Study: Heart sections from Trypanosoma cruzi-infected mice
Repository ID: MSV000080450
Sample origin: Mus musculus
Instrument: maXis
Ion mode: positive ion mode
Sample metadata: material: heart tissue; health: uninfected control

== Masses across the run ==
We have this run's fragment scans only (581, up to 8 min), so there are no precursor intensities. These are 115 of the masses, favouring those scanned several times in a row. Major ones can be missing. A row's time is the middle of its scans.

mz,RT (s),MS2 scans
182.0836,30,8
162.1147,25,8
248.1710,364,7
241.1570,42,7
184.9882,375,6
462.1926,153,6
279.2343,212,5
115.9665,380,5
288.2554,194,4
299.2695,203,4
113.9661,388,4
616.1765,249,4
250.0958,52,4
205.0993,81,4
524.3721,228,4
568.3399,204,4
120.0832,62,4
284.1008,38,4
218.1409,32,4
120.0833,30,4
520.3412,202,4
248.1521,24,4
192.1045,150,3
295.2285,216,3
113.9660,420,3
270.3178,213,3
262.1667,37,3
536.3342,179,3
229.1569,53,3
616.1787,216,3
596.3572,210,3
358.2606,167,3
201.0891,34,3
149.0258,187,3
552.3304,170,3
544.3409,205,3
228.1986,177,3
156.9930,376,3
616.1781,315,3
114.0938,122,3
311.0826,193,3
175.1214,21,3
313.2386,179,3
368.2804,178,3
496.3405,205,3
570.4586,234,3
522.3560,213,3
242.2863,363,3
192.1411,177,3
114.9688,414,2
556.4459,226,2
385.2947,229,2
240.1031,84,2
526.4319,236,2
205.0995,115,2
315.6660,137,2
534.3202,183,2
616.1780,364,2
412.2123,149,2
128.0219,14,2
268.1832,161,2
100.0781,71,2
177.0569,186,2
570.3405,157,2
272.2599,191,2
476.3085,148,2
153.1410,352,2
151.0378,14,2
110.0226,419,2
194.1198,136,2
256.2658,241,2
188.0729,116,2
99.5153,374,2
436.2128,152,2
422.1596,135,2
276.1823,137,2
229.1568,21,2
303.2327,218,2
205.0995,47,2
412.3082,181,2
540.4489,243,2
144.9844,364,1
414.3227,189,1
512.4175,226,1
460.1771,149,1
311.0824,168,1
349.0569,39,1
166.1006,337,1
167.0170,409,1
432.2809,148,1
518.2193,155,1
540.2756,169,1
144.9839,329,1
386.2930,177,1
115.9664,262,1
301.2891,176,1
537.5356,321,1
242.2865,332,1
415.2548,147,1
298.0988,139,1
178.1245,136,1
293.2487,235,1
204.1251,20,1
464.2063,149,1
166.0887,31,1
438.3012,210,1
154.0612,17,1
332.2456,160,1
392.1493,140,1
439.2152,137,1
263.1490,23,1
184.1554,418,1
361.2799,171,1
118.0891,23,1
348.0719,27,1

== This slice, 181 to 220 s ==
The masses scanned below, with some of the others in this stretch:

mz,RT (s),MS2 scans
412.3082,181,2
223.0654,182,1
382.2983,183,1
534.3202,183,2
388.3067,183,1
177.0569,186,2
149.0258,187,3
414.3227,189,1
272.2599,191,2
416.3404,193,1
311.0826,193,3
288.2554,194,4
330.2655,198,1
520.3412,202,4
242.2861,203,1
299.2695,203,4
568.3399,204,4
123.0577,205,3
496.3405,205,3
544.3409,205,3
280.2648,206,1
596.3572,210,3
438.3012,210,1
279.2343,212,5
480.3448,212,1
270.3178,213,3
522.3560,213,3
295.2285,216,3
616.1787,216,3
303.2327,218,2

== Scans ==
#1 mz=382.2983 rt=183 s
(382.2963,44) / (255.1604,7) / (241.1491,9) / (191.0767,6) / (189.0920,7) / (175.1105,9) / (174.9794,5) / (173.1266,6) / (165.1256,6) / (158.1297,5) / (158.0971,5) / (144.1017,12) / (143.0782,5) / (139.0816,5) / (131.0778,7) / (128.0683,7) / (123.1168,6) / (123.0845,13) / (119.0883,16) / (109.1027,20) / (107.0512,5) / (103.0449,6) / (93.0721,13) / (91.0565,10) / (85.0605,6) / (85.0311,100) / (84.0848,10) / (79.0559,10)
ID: Tentative composition C22H40NO4+. Some main peaks are unassigned, so the spectrum may be mixed.

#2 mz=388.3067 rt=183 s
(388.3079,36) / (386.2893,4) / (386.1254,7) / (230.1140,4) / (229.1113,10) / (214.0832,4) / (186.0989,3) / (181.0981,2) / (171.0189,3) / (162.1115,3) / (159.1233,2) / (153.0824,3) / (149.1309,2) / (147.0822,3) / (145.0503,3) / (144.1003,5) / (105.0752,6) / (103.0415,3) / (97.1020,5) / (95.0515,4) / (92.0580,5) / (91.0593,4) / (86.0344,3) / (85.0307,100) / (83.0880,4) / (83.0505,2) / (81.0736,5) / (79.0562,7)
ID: Tentative composition C21H42NO5+. Some main peaks are unassigned, so the spectrum may be mixed.

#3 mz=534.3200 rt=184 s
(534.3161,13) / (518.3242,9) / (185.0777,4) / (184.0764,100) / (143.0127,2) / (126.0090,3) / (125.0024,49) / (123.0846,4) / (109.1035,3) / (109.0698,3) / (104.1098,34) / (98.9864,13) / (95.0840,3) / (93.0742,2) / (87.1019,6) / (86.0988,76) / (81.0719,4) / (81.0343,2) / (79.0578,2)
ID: Tentatively the lipid PC 18:2 (C26H48NO8P, [M+H]+).
Peak formulas, by exact mass:
  184.0764 C12H10NO+
  534.3161 precursor

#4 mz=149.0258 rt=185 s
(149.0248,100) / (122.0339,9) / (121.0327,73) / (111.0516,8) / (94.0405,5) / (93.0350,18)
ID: Tentative formulas, best first: C5H9O3S+ 0.21. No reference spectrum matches.

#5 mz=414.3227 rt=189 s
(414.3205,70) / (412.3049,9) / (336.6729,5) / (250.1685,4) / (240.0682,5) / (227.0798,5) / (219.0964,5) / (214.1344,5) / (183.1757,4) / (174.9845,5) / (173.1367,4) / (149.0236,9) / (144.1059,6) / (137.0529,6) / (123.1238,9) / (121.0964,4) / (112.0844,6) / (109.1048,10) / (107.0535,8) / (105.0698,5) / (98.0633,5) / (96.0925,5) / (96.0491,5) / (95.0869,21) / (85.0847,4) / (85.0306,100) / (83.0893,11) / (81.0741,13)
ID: Tentative composition C23H44NO5+. This scan alone may not settle the call. Some main peaks are unassigned, so the spectrum may be mixed.

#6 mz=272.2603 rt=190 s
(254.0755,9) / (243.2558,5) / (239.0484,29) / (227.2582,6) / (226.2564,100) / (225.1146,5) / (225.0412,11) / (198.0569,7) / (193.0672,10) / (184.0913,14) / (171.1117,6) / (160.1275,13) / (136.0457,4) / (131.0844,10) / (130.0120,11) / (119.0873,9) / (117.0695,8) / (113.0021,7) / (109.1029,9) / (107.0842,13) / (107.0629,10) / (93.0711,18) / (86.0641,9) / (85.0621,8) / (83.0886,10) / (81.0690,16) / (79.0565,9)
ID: The ion is C16H34NO2+. This scan alone may not settle the call.

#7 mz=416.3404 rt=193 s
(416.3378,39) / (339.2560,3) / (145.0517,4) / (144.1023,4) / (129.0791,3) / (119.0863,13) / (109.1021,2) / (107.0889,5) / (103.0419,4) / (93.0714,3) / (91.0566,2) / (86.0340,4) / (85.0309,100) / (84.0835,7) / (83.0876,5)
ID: Tentative composition C23H46NO5+. This scan alone may not settle the call. Some main peaks are unassigned, so the spectrum may be mixed.

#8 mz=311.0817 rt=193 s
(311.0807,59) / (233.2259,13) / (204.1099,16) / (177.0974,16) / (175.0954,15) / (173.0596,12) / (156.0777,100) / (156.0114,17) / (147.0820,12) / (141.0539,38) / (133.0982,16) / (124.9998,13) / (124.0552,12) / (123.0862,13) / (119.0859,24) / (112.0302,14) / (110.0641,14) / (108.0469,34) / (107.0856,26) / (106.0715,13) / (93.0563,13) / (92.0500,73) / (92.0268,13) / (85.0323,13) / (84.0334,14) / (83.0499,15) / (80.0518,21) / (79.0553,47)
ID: Tentatively Sulfadimethoxine, COc1cc(NS(=O)(=O)c2ccc(N)cc2)nc(OC)n1 (C12H14N4O4S, [M+H]+).
Peak formulas, by exact mass:
  79.0553 C6H7+
  83.0499 C5H7O+
  92.0500 C6H6N+
  93.0563 C3H9O3+
  107.0856 C8H11+
  108.0469 C3H10NOS+
  119.0859 C9H11+
  124.9998 C4HN2O3+
  141.0539 C7H9O3+
  147.0820 C10H11O+
  156.0114 C6H6NO2S+
  156.0777 C6H10N3O2+
  311.0807 precursor
Structure candidates for C12H14N4O4S [M+H]+, most likely first:
  Sulfadimethoxine, COc1cc(NS(=O)(=O)c2ccc(N)cc2)nc(OC)n1 (0.58)
  Sulfadoxine, COc1ncnc(NS(=O)(=O)c2ccc(N)cc2)c1OC (0.12)
  sulphamoprine, COc1cc(OC)nc(NS(=O)(=O)c2ccc(N)cc2)n1 (0.06)
  none of these (0.24)

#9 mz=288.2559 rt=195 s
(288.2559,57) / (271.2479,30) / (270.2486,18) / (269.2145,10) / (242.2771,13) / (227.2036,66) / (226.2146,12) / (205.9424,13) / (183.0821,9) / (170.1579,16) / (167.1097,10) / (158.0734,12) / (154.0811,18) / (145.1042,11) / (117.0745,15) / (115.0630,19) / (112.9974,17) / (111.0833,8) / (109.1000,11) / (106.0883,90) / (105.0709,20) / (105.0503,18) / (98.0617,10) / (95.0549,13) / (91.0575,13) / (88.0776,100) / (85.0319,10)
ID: Tentative composition C16H34NO3+. Some main peaks are unassigned, so the spectrum may be mixed.

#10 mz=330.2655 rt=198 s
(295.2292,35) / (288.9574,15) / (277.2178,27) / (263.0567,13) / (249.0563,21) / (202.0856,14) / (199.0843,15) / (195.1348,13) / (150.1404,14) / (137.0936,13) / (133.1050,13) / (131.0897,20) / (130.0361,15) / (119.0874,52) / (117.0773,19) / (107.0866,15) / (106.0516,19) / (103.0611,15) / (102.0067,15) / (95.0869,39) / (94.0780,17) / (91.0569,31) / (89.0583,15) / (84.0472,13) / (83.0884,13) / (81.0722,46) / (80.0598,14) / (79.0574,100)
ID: Tentative composition C18H36NO4+. Some main peaks are unassigned, so the spectrum may be mixed.

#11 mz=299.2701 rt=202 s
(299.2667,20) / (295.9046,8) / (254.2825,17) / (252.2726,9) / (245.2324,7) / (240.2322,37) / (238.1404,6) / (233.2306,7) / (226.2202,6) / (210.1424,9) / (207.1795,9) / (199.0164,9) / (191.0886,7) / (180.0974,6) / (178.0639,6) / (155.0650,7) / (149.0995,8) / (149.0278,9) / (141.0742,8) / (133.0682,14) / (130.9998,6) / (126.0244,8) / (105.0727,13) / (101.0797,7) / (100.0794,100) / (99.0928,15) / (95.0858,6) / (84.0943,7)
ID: Tentative composition C17H35N2O2+. Some main peaks are unassigned, so the spectrum may be mixed.

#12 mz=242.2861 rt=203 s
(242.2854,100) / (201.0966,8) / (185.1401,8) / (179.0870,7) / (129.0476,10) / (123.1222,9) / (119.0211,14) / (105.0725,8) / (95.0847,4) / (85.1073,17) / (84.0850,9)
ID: Tentative composition C16H36N+. This scan alone may not settle the call.

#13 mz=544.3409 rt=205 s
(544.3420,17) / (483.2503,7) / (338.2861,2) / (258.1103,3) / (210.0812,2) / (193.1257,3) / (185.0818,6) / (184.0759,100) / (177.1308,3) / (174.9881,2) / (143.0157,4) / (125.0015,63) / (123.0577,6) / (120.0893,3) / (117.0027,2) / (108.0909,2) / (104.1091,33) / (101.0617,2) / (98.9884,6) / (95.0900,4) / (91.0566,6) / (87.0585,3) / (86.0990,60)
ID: Tentatively the lipid LPC 20:4 (C28H50NO7P, [M+H]+). This scan alone may not settle the call.
Peak formulas, by exact mass:
  125.0015 C2H6O4P+
  184.0759 C12H10NO+
  544.3420 precursor

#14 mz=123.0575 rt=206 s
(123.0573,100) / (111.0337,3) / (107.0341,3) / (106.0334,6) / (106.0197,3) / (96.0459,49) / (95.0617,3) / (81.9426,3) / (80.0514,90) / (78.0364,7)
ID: Mass differences fit HCN to 96.0459, HNCO to 80.0514. By mass alone: 96.0459 C5H6NO+. No confident formula. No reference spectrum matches.

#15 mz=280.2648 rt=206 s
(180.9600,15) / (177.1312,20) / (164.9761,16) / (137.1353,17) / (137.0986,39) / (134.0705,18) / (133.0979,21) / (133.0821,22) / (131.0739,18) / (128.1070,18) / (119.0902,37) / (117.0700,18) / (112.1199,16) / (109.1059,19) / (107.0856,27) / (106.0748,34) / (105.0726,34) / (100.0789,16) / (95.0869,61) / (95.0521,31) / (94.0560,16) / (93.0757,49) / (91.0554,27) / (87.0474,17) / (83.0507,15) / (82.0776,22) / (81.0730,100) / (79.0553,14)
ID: The ion is C18H34NO+. This scan alone may not settle the call. Some main peaks are unassigned, so the spectrum may be mixed.

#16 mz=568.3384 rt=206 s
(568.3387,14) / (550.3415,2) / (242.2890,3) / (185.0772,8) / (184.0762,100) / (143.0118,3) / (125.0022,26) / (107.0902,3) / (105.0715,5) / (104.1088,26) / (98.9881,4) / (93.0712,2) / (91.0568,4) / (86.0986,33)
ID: Tentatively the lipid LPC 22:6 (C30H50NO7P, [M+H]+).
Peak formulas, by exact mass:
  105.0715 C8H9+
  184.0762 C12H10NO+
  568.3387 precursor

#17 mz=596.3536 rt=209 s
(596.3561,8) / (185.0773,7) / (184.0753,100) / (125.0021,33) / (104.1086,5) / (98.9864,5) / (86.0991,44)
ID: Probably PC 20:1;O2, C28H54NO10P, as [M+H]+.
Peak formulas, by exact mass:
  104.1086 C5H14NO+
  596.3561 precursor

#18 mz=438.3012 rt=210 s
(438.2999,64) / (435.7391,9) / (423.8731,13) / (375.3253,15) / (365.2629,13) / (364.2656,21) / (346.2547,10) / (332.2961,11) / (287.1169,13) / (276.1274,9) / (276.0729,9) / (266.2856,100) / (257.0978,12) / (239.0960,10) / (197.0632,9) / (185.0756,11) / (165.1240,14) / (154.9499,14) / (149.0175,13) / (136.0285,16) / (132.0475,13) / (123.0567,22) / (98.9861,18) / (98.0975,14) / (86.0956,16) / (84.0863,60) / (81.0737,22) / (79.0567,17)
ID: The ion is C21H45NO6P+. This scan alone may not settle the call. Some main peaks are unassigned, so the spectrum may be mixed.

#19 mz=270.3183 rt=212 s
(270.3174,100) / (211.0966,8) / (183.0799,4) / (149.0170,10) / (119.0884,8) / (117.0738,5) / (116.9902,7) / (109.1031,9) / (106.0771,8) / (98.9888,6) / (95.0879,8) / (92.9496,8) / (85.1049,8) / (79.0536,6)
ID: Tentative composition C18H40N+. This scan alone may not settle the call.

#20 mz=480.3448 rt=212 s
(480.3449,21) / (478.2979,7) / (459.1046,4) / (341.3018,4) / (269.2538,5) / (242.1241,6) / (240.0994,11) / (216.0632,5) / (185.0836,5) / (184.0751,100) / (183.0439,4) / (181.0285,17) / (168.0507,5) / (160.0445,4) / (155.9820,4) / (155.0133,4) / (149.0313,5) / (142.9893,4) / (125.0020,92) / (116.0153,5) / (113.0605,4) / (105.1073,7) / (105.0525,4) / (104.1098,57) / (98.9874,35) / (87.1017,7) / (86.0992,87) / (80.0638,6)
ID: Ion C24H51NO6P+, likely [M+H]+ of C24H50NO6P; structure open.

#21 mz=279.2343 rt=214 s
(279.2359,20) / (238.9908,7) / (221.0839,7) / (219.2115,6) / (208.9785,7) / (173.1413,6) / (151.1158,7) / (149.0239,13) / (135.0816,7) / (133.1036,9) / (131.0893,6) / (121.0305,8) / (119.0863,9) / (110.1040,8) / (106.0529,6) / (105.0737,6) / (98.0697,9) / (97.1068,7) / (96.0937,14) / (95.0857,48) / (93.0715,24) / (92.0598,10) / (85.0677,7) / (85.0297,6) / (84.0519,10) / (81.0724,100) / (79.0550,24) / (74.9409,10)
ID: Tentative composition C18H31O2+. Some main peaks are unassigned, so the spectrum may be mixed.

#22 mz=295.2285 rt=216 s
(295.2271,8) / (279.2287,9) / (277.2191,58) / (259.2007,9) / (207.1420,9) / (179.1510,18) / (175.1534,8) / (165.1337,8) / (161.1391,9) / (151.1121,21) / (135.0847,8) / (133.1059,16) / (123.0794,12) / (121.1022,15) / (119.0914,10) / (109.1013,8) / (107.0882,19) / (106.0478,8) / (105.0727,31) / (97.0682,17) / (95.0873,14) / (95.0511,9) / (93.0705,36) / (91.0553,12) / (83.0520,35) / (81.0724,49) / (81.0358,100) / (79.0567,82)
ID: The ion is C18H31O3+. This scan alone may not settle the call. Some main peaks are unassigned, so the spectrum may be mixed.

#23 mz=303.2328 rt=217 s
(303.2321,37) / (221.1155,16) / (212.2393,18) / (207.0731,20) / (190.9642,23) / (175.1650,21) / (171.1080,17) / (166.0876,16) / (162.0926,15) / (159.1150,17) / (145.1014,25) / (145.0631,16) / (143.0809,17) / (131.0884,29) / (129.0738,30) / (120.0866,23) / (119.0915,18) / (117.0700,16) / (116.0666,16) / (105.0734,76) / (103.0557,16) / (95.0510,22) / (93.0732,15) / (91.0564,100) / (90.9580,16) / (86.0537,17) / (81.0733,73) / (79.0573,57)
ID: Tentative composition C20H31O2+. Some main peaks are unassigned, so the spectrum may be mixed.

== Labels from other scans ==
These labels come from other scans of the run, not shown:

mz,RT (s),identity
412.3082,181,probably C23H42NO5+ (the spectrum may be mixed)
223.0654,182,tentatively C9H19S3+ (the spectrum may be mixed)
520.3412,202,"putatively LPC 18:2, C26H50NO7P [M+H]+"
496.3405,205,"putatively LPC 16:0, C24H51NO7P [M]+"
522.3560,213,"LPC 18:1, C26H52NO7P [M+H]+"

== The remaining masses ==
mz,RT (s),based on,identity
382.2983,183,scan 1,tentatively C22H40NO4+ (the spectrum may be mixed)
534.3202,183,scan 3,"tentatively PC 18:2, C26H48NO8P [M+H]+"
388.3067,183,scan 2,tentatively C21H42NO5+ (the spectrum may be mixed)
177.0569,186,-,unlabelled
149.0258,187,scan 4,unlabelled
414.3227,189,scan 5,tentatively C23H44NO5+ (the spectrum may be mixed)
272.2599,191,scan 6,probably C16H34NO2+
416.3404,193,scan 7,tentatively C23H46NO5+ (the spectrum may be mixed)
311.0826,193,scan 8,"tentatively Sulfadimethoxine, C12H14N4O4S [M+H]+, often an added standard"
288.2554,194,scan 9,tentatively C16H34NO3+ (the spectrum may be mixed)
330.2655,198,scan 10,tentatively C18H36NO4+ (the spectrum may be mixed)
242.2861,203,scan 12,tentatively C16H36N+
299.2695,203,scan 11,tentatively C17H35N2O2+ (the spectrum may be mixed)
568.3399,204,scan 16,"tentatively LPC 22:6, C30H50NO7P [M+H]+"
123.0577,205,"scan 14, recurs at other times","unlabelled (perhaps background, or a peak's tail)"
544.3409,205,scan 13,"tentatively LPC 20:4, C28H50NO7P [M+H]+"
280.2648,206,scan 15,probably C18H34NO+ (the spectrum may be mixed)
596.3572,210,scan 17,"likely PC 20:1;O2, C28H54NO10P [M+H]+"
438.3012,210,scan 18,probably C21H45NO6P+ (the spectrum may be mixed)
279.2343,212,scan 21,tentatively C18H31O2+ (the spectrum may be mixed)
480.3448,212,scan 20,probably C24H50NO6P [M+H]+
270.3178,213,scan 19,tentatively C18H40N+
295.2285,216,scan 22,probably C18H31O3+ (the spectrum may be mixed)
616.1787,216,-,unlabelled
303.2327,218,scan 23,tentatively C20H31O2+ (the spectrum may be mixed)